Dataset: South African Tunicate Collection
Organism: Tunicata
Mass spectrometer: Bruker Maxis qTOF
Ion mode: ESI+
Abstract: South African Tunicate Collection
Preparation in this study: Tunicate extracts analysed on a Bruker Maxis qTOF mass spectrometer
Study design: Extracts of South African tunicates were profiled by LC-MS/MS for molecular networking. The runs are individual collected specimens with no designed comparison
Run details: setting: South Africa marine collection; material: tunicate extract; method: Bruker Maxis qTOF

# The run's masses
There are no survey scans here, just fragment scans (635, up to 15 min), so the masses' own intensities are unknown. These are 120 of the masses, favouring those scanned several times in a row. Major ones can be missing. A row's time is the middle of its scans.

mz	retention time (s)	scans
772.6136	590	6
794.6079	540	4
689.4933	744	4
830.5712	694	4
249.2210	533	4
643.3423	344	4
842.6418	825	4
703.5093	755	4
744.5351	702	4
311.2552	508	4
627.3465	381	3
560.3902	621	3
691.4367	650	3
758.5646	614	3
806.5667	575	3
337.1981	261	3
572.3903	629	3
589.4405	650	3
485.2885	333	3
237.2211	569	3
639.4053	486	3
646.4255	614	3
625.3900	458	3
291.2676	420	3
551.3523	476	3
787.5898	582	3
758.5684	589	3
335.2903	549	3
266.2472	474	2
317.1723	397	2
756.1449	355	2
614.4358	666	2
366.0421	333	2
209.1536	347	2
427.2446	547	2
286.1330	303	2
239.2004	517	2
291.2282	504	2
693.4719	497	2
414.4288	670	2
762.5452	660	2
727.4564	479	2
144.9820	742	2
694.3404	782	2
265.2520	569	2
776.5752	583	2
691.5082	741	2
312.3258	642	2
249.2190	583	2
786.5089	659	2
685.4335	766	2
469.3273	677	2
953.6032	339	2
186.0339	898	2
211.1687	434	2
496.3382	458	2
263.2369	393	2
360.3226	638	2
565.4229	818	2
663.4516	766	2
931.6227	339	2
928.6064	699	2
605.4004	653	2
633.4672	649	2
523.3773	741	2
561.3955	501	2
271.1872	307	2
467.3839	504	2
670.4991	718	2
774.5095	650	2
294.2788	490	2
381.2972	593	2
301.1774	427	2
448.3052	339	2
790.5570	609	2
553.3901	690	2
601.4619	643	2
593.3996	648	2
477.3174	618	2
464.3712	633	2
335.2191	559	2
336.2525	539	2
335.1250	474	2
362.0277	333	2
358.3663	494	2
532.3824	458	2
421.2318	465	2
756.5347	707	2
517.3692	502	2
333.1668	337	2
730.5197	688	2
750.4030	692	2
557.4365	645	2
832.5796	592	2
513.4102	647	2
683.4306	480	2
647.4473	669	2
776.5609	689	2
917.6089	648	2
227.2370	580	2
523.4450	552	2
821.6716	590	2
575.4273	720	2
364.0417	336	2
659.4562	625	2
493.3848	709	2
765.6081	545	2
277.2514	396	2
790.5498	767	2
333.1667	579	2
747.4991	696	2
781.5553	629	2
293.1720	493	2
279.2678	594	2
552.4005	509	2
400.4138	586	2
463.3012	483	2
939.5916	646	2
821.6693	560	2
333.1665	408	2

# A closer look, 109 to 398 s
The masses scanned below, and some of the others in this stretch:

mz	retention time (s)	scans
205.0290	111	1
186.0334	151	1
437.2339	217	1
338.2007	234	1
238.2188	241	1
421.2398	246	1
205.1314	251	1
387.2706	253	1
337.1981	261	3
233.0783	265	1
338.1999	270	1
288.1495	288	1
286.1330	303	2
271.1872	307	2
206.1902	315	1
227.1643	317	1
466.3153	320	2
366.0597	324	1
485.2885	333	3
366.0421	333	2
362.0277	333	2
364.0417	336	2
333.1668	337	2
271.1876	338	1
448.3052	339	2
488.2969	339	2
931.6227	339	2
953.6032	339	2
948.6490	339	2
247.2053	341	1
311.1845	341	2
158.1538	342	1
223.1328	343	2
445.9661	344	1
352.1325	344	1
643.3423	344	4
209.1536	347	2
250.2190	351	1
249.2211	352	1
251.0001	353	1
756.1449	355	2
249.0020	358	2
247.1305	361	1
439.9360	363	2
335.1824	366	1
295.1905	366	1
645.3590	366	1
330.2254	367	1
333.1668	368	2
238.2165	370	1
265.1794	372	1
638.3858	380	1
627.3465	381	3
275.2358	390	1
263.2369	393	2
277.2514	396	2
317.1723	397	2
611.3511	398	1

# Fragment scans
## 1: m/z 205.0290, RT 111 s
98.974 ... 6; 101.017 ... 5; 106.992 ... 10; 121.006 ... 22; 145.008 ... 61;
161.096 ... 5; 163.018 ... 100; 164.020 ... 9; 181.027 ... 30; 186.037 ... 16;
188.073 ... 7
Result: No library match. Tentative formulas, best first: C6H9N2O4S+ 0.22. Losses from the precursor: C2H2O to 163.018, C2H4O2 to 145.008.

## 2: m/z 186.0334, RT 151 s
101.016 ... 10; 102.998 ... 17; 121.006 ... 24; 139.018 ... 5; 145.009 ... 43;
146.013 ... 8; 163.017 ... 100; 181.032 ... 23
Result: Likely metal adduct ion. (p = 0.63)

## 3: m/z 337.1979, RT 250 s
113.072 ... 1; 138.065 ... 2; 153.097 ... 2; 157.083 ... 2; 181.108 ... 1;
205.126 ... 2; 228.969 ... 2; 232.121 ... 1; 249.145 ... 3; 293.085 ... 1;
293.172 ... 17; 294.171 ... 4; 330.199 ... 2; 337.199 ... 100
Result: Likely C1CN(c2nc(N3CCOCC3)nc(N3CCOCC3)n2)CCO1 (C15H24N6O3, [M+H]+). (p = 0.72). Likely class: Triazines.
Peak assignments:
  113.072 = C5H9N2O+
  181.108 = C8H13N4O+ (loss of C7H12N2O2)
  249.145 = C11H17N6O+ (loss of C4H8O2)
  293.172 = C13H21N6O2+ (loss of C2H4O)
  337.199 = C15H25N6O3+ (precursor)
Structure candidates for C15H24N6O3 [M+H]+, most likely first:
  C1CN(c2nc(N3CCOCC3)nc(N3CCOCC3)n2)CCO1 72%
  4-(3,5-dimorpholin-4-yl-1,2,4-triazin-6-yl)morpholine, C1CN(c2nnc(N3CCOCC3)c(N3CCOCC3)n2)CCO1 4%
  something else 24%

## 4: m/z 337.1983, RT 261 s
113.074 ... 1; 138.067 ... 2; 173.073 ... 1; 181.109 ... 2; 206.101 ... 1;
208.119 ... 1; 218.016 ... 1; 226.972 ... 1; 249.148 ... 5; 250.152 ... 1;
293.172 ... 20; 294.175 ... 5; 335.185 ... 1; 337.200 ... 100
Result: Likely C1CN(c2nc(N3CCOCC3)nc(N3CCOCC3)n2)CCO1 (C15H24N6O3, [M+H]+). (p = 0.72). Likely class: Triazines.
Peak assignments:
  138.067 = C6H8N3O+ (loss of C9H17N3O2)
  181.109 = C8H13N4O+ (loss of C7H12N2O2)
  293.172 = C13H21N6O2+ (loss of C2H4O)
  337.200 = C15H25N6O3+ (precursor)
Structure candidates for C15H24N6O3 [M+H]+, most likely first:
  C1CN(c2nc(N3CCOCC3)nc(N3CCOCC3)n2)CCO1 72%
  4-(3,5-dimorpholin-4-yl-1,2,4-triazin-6-yl)morpholine, C1CN(c2nnc(N3CCOCC3)c(N3CCOCC3)n2)CCO1 4%
  something else 24%

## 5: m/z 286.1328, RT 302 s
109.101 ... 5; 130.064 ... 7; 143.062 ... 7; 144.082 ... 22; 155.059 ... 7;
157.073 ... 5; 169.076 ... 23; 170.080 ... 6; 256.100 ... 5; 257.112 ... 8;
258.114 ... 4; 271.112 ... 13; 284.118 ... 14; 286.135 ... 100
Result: Composition C19H16N3+; not identified further. A better scan would help confirm this.

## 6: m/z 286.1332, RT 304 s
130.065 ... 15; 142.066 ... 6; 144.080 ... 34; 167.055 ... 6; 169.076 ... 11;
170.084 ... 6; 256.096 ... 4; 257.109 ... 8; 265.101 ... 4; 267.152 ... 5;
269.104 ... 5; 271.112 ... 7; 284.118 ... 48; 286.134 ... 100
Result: Ion C19H16N3+, likely [M+H]+ of C19H15N3; structure open. (p = 0.94).
Peak assignments:
  130.065 = C9H8N+ (loss of C10H8N2)
  142.066 = C10H8N+ (loss of C9H8N2)
  144.080 = C10H10N+ (loss of C9H6N2)
  169.076 = C11H9N2+ (loss of C8H7N)
  257.109 = C18H13N2+ (loss of CH3N)
  286.134 = C19H16N3+ (precursor)
Structure candidates for C19H15N3 [M+H]+, most likely first:
  Isoeudistomin U, c1ccc2c(C3=NCCc4c3[nH]c3ccccc43)c[nH]c2c1 38%
  4-(1H-indol-3-yl)-3,9-dihydro-2H-pyrido[2,3-b]indole, c1ccc2c(C3=c4c([nH]c5ccccc45)=NCC3)c[nH]c2c1 17%
  something else 45%

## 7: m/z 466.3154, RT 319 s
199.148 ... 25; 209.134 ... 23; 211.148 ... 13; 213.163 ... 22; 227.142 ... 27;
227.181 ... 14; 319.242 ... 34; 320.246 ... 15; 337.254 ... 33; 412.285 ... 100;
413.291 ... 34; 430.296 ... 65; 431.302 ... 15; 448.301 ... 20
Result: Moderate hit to glycocholic acid, CC(CCC(O)=NCC(=O)O)C1CCC2C3C(O)CC4CC(O)CCC4(C)C3CC(O)C12C; C26H43NO6 as [M+H]+. The formula is firmer than the structure. Belongs to Lipids and lipid-like molecules > Steroids and steroid derivatives.
Peak assignments:
  199.148 = C15H19+
  209.134 = C16H17+
  211.148 = C16H19+
  213.163 = C16H21+
  227.142 = C16H19O+
  227.181 = C17H23+
  319.242 = C24H31+
  337.254 = C24H33O+
  412.285 = C26H38NO3+ (loss of 3 H2O)
  413.291 = C23H41O6+ (loss of C3H3N)
  430.296 = C26H40NO4+ (loss of 2 H2O)

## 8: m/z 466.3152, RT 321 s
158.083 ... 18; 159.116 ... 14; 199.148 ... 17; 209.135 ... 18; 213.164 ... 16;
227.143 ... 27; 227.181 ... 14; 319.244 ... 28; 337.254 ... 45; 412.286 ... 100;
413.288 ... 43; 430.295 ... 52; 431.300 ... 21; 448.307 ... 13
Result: Putatively glycocholic acid (C26H43NO6, [M+H]+): CC(CCC(O)=NCC(=O)O)C1CCC2C3C(O)CC4CC(O)CCC4(C)C3CC(O)C12C. Belongs to Lipids and lipid-like molecules / Steroids and steroid derivatives.
Peak assignments:
  159.116 = C12H15+
  199.148 = C15H19+
  213.164 = C16H21+
  227.143 = C16H19O+
  227.181 = C17H23+
  319.244 = C24H31+
  337.254 = C24H33O+
  412.286 = C26H38NO3+ (loss of 3 H2O)
  430.295 = C26H40NO4+ (loss of 2 H2O)
  448.307 = C26H42NO5+ (loss of H2O)

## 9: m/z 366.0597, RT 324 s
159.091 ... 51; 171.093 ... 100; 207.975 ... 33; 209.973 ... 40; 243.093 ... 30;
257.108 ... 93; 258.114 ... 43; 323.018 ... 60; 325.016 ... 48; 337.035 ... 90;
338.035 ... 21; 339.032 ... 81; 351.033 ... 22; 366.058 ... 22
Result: Tentative composition C19H17BrN3+. (p = 0.64).
Peak assignments:
  159.091 = C10H11N2+
  171.093 = C11H11N2+ (loss of C8H6BrN)
  207.975 = C9H7BrN+ (loss of C10H10N2)
  243.093 = C17H11N2+ (loss of C2H6BrN)
  257.108 = C18H13N2+ (loss of CH4BrN)
  323.018 = C17H12BrN2+ (loss of C2H5N)
  337.035 = C18H14BrN2+ (loss of CH3N)
  366.058 = C19H17BrN3+ (precursor)

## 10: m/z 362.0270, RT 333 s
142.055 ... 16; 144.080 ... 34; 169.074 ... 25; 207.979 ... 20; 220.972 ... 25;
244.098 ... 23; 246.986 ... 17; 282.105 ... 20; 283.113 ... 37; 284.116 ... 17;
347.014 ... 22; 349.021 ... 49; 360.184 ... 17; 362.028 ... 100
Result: Tentative composition C19H13BrN3+. A better scan would help confirm this.

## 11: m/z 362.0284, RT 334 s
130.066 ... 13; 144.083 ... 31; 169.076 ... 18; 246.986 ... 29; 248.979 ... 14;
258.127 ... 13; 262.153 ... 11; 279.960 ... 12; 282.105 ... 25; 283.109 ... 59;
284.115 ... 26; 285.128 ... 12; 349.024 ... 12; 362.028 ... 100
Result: Ion C19H13BrN3+, likely [M+H]+ of C19H12BrN3; structure open.

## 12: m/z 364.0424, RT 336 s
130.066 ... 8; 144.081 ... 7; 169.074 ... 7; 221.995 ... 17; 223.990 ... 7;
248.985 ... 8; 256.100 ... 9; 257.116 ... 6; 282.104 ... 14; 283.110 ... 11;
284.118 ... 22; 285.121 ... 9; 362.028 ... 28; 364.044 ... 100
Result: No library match. No formula scored well. By mass alone: 144.081 C10H10N+, 130.066 C9H8N+. Often a marker: 130.066 (indole methylene); isomers are possible.

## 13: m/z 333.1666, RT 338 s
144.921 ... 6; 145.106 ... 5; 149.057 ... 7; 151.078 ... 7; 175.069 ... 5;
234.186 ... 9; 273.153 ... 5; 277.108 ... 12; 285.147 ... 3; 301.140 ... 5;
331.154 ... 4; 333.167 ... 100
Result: Ion C17H26NaO5+, likely [M+Na]+ of C17H26O5; structure open.

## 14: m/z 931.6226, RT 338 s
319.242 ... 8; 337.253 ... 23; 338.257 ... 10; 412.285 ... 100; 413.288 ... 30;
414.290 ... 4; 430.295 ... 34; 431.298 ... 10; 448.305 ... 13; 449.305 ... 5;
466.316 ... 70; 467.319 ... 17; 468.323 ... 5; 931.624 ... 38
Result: Composition C52H87N2O12+; not identified further. (p = 1.00). Likely class: Steroids and steroid derivatives.
Peak assignments:
  319.242 = C24H31+
  337.253 = C24H33O+
  412.285 = C26H38NO3+
  430.295 = C26H40NO4+
  448.305 = C26H42NO5+
  466.316 = C26H44NO6+
  931.624 = C52H87N2O12+ (precursor)

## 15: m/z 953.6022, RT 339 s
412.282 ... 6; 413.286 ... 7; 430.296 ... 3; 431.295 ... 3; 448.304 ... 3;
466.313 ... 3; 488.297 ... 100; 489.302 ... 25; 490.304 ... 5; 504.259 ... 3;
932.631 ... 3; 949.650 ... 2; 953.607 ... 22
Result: Composition C52H86N2NaO12+; not identified further. (p = 1.00) Likely class: Steroids and steroid derivatives.

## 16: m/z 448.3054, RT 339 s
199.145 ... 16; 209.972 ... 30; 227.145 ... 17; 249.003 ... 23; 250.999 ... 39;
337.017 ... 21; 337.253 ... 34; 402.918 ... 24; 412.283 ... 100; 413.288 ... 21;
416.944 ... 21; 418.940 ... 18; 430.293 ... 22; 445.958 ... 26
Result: Composition C26H42NO5+; not identified further. Some main peaks are unassigned, so the spectrum may be mixed.

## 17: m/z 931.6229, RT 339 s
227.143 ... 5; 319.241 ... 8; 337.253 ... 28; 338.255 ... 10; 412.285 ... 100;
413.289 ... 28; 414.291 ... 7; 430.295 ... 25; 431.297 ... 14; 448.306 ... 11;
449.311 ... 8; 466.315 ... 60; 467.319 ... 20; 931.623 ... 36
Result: Composition C52H87N2O12+; not identified further. (p = 1.00). Likely class: Steroids and steroid derivatives.
Peak assignments:
  227.143 = C16H19O+
  337.253 = C24H33O+
  412.285 = C26H38NO3+
  430.295 = C26H40NO4+
  431.297 = C30H39O2+
  448.306 = C26H42NO5+
  449.311 = C23H45O8+
  466.315 = C26H44NO6+
  931.623 = C52H87N2O12+ (precursor)

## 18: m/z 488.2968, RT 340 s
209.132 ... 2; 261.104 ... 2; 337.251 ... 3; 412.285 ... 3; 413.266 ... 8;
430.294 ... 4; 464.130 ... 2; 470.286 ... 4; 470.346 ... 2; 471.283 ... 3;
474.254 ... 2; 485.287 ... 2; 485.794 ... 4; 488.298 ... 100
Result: Tentatively glycocholic acid, CC(CCC(=O)NCC(=O)O)C1CCC2C3C(O)CC4CC(O)CCC4(C)C3CC(O)C12C or a related isomer (C26H43NO6, [M+Na]+).

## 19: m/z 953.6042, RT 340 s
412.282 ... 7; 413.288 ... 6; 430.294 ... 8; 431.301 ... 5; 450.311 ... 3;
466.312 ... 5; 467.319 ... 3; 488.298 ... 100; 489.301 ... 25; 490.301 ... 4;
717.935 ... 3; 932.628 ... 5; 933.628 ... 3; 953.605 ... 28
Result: Elutes with scan 18, and together they fit one molecule, C26H43NO6, as [M+Na]+ there and [2M+Na]+ here. The ion is then C52H86N2NaO12+.

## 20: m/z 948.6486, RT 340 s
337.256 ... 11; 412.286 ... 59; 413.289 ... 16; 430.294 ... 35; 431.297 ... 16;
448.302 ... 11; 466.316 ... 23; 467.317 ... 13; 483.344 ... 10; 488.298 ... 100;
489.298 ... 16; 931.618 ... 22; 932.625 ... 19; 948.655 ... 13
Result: Comes out with scan 18, and the two masses fit one molecule, C26H43NO6, as [M+Na]+ there and [2M+NH4]+ here. Tentatively glycocholic acid, CC(CCC(=O)NCC(=O)O)C1CCC2C3C(O)CC4CC(O)CCC4(C)C3CC(O)C12C or a related isomer (C26H43NO6, [2M+NH4]+). (p = 0.52). Likely class: Steroids and steroid derivatives. This ion alone may not settle the call.
Peak assignments:
  412.286 = C26H38NO3+
  467.317 = C30H43O4+
  932.625 = C51H86N3O12+ (loss of CH4)
  948.655 = C52H90N3O12+ (precursor)

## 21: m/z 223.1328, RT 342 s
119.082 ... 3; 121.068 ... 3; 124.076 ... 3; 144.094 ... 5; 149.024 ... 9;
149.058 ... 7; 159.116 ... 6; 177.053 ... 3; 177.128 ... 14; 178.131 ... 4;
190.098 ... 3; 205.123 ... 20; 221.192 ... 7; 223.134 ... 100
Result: Composition C13H19O3+; not identified further.

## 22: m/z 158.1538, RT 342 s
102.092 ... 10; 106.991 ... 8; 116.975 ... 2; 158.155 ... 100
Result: Ion C9H20NO+, likely [M+H]+ of C9H19NO; structure open. (p = 0.92).
Peak assignments:
  102.092 = C5H12NO+ (loss of C4H8)
  158.155 = C9H20NO+ (precursor)

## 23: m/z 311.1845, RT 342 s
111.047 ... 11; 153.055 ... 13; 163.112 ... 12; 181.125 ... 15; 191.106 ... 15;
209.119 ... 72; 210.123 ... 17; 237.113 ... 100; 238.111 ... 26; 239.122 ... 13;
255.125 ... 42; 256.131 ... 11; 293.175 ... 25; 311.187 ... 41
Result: Comes out with scan 13, and the two masses fit one molecule, C17H26O5, as [M+Na]+ there and [M+H]+ here. The ion is then C17H27O5+.
Peak assignments:
  153.055 = C8H9O3+ (loss of C9H18O2)
  163.112 = C11H15O+ (loss of C6H12O4)
  191.106 = C12H15O2+ (loss of C5H12O3)
  209.119 = C12H17O3+ (loss of C5H10O2)
  237.113 = C13H17O4+ (loss of C4H10O)
  255.125 = C13H19O5+ (loss of C4H8)
  293.175 = C17H25O4+ (loss of H2O)
  311.187 = C17H27O5+ (precursor)

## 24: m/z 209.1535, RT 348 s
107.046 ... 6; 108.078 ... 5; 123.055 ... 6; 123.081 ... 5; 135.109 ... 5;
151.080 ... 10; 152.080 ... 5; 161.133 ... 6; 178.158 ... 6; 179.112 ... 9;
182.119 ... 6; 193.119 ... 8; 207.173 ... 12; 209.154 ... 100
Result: Tentative composition C13H21O2+. A better scan would help confirm this.

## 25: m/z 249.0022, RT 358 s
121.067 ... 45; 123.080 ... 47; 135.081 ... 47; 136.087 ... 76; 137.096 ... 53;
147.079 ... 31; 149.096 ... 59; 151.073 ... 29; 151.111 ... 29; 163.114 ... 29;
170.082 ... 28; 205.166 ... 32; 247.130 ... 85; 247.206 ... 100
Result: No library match. No formula scored well.

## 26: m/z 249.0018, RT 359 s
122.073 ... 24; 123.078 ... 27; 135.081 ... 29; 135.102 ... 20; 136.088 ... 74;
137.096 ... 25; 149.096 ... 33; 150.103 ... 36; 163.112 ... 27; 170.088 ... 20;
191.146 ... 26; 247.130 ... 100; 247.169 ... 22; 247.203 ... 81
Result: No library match. No formula scored well.

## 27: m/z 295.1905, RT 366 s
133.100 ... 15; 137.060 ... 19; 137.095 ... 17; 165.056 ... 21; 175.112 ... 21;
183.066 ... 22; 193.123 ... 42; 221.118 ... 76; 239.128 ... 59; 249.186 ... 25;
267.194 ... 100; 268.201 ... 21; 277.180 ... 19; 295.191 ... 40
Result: Composition C17H27O4+; not identified further. (p = 0.99).
Peak assignments:
  133.100 = C10H13+ (loss of C7H14O4)
  137.060 = C8H9O2+ (loss of C9H18O2)
  137.095 = C9H13O+ (loss of C8H14O3)
  165.056 = C9H9O3+ (loss of C8H18O)
  175.112 = C12H15O+ (loss of C5H12O3)
  183.066 = C9H11O4+ (loss of C8H16)
  193.123 = C12H17O2+ (loss of C5H10O2)
  221.118 = C13H17O3+ (loss of C4H10O)
  239.128 = C13H19O4+ (loss of C4H8)
  249.186 = C16H25O2+ (loss of CH2O2)
  267.194 = C16H27O3+ (loss of CO)
  277.180 = C17H25O3+ (loss of H2O)
  295.191 = C17H27O4+ (precursor)

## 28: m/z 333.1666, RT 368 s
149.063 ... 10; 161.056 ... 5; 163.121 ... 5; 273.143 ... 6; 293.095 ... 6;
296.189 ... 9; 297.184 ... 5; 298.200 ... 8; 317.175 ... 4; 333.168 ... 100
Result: Tentative composition C17H26NaO5+. A better scan would help confirm this.

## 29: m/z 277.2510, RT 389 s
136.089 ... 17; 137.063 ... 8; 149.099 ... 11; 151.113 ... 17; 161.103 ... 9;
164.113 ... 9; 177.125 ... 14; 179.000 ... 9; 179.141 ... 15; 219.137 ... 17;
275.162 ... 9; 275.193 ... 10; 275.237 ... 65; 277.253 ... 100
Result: Composition C19H33O+; not identified further. A better scan would help confirm this.

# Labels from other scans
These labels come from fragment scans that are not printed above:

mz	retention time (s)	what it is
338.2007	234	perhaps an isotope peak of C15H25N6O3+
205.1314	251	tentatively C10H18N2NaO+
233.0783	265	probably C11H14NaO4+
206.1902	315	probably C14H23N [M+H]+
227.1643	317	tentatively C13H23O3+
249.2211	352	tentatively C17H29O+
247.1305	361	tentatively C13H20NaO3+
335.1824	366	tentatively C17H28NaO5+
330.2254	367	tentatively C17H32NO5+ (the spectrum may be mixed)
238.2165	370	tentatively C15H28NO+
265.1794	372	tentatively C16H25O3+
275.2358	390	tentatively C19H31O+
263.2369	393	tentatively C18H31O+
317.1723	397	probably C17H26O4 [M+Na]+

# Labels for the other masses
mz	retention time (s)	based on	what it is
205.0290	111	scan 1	unknown
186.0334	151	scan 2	probably a metal adduct ion
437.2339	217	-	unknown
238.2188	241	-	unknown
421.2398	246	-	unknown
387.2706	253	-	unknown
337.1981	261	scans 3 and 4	likely C1CN(c2nc(N3CCOCC3)nc(N3CCOCC3)n2)CCO1, C15H24N6O3 [M+H]+, usually a lab contaminant
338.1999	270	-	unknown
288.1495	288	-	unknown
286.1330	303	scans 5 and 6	probably C19H15N3 [M+H]+
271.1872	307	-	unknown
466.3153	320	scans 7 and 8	putatively glycocholic acid, C26H43NO6 [M+H]+
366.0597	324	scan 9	tentatively C19H17BrN3+
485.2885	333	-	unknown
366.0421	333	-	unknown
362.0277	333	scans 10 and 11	probably C19H12BrN3 [M+H]+
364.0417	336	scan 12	unknown
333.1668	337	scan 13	probably C17H26O5 [M+Na]+
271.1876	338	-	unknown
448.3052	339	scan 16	probably C26H42NO5+ (the spectrum may be mixed)
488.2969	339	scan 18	tentatively glycocholic acid or an isomer, C26H43NO6 [M+Na]+
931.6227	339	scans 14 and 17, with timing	probably [2M+H]+ of the molecule that gives 488.2969 (tentatively glycocholic acid or an isomer)
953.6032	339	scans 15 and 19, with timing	probably [2M+Na]+ of the molecule that gives 488.2969 (tentatively glycocholic acid or an isomer)
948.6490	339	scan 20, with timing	probably [2M+NH4]+ of the molecule that gives 488.2969 (tentatively glycocholic acid or an isomer)
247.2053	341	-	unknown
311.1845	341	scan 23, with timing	probably [M+H]+ of the molecule that gives 333.1668 (C17H26O5)
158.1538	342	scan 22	probably C9H19NO [M+H]+
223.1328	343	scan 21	probably C13H19O3+
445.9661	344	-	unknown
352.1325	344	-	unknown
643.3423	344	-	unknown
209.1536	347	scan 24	tentatively C13H21O2+
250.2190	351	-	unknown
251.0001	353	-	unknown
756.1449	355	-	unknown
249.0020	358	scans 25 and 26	unknown
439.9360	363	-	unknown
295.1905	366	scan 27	C17H27O4+
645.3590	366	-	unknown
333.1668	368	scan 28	tentatively C17H26NaO5+
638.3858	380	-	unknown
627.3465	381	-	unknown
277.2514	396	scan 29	probably C19H33O+
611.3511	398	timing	probably [2M+Na]+ of the molecule that gives 317.1723 (C17H26O4)

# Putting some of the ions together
- At 337 s, 2 masses probably come from one molecule, C17H26O5: 333.1668 [M+Na]+ and 311.1845 [M+H]+.
- At 339 s, 4 masses probably come from one molecule, tentatively glycocholic acid or an isomer (C26H43NO6): 488.2969 [M+Na]+, 931.6227 [2M+H]+, 953.6032 [2M+Na]+ and 948.6490 [2M+NH4]+.
- At 397 s, 2 masses probably come from one molecule, C17H26O4: 317.1723 [M+Na]+ and 611.3511 [2M+Na]+.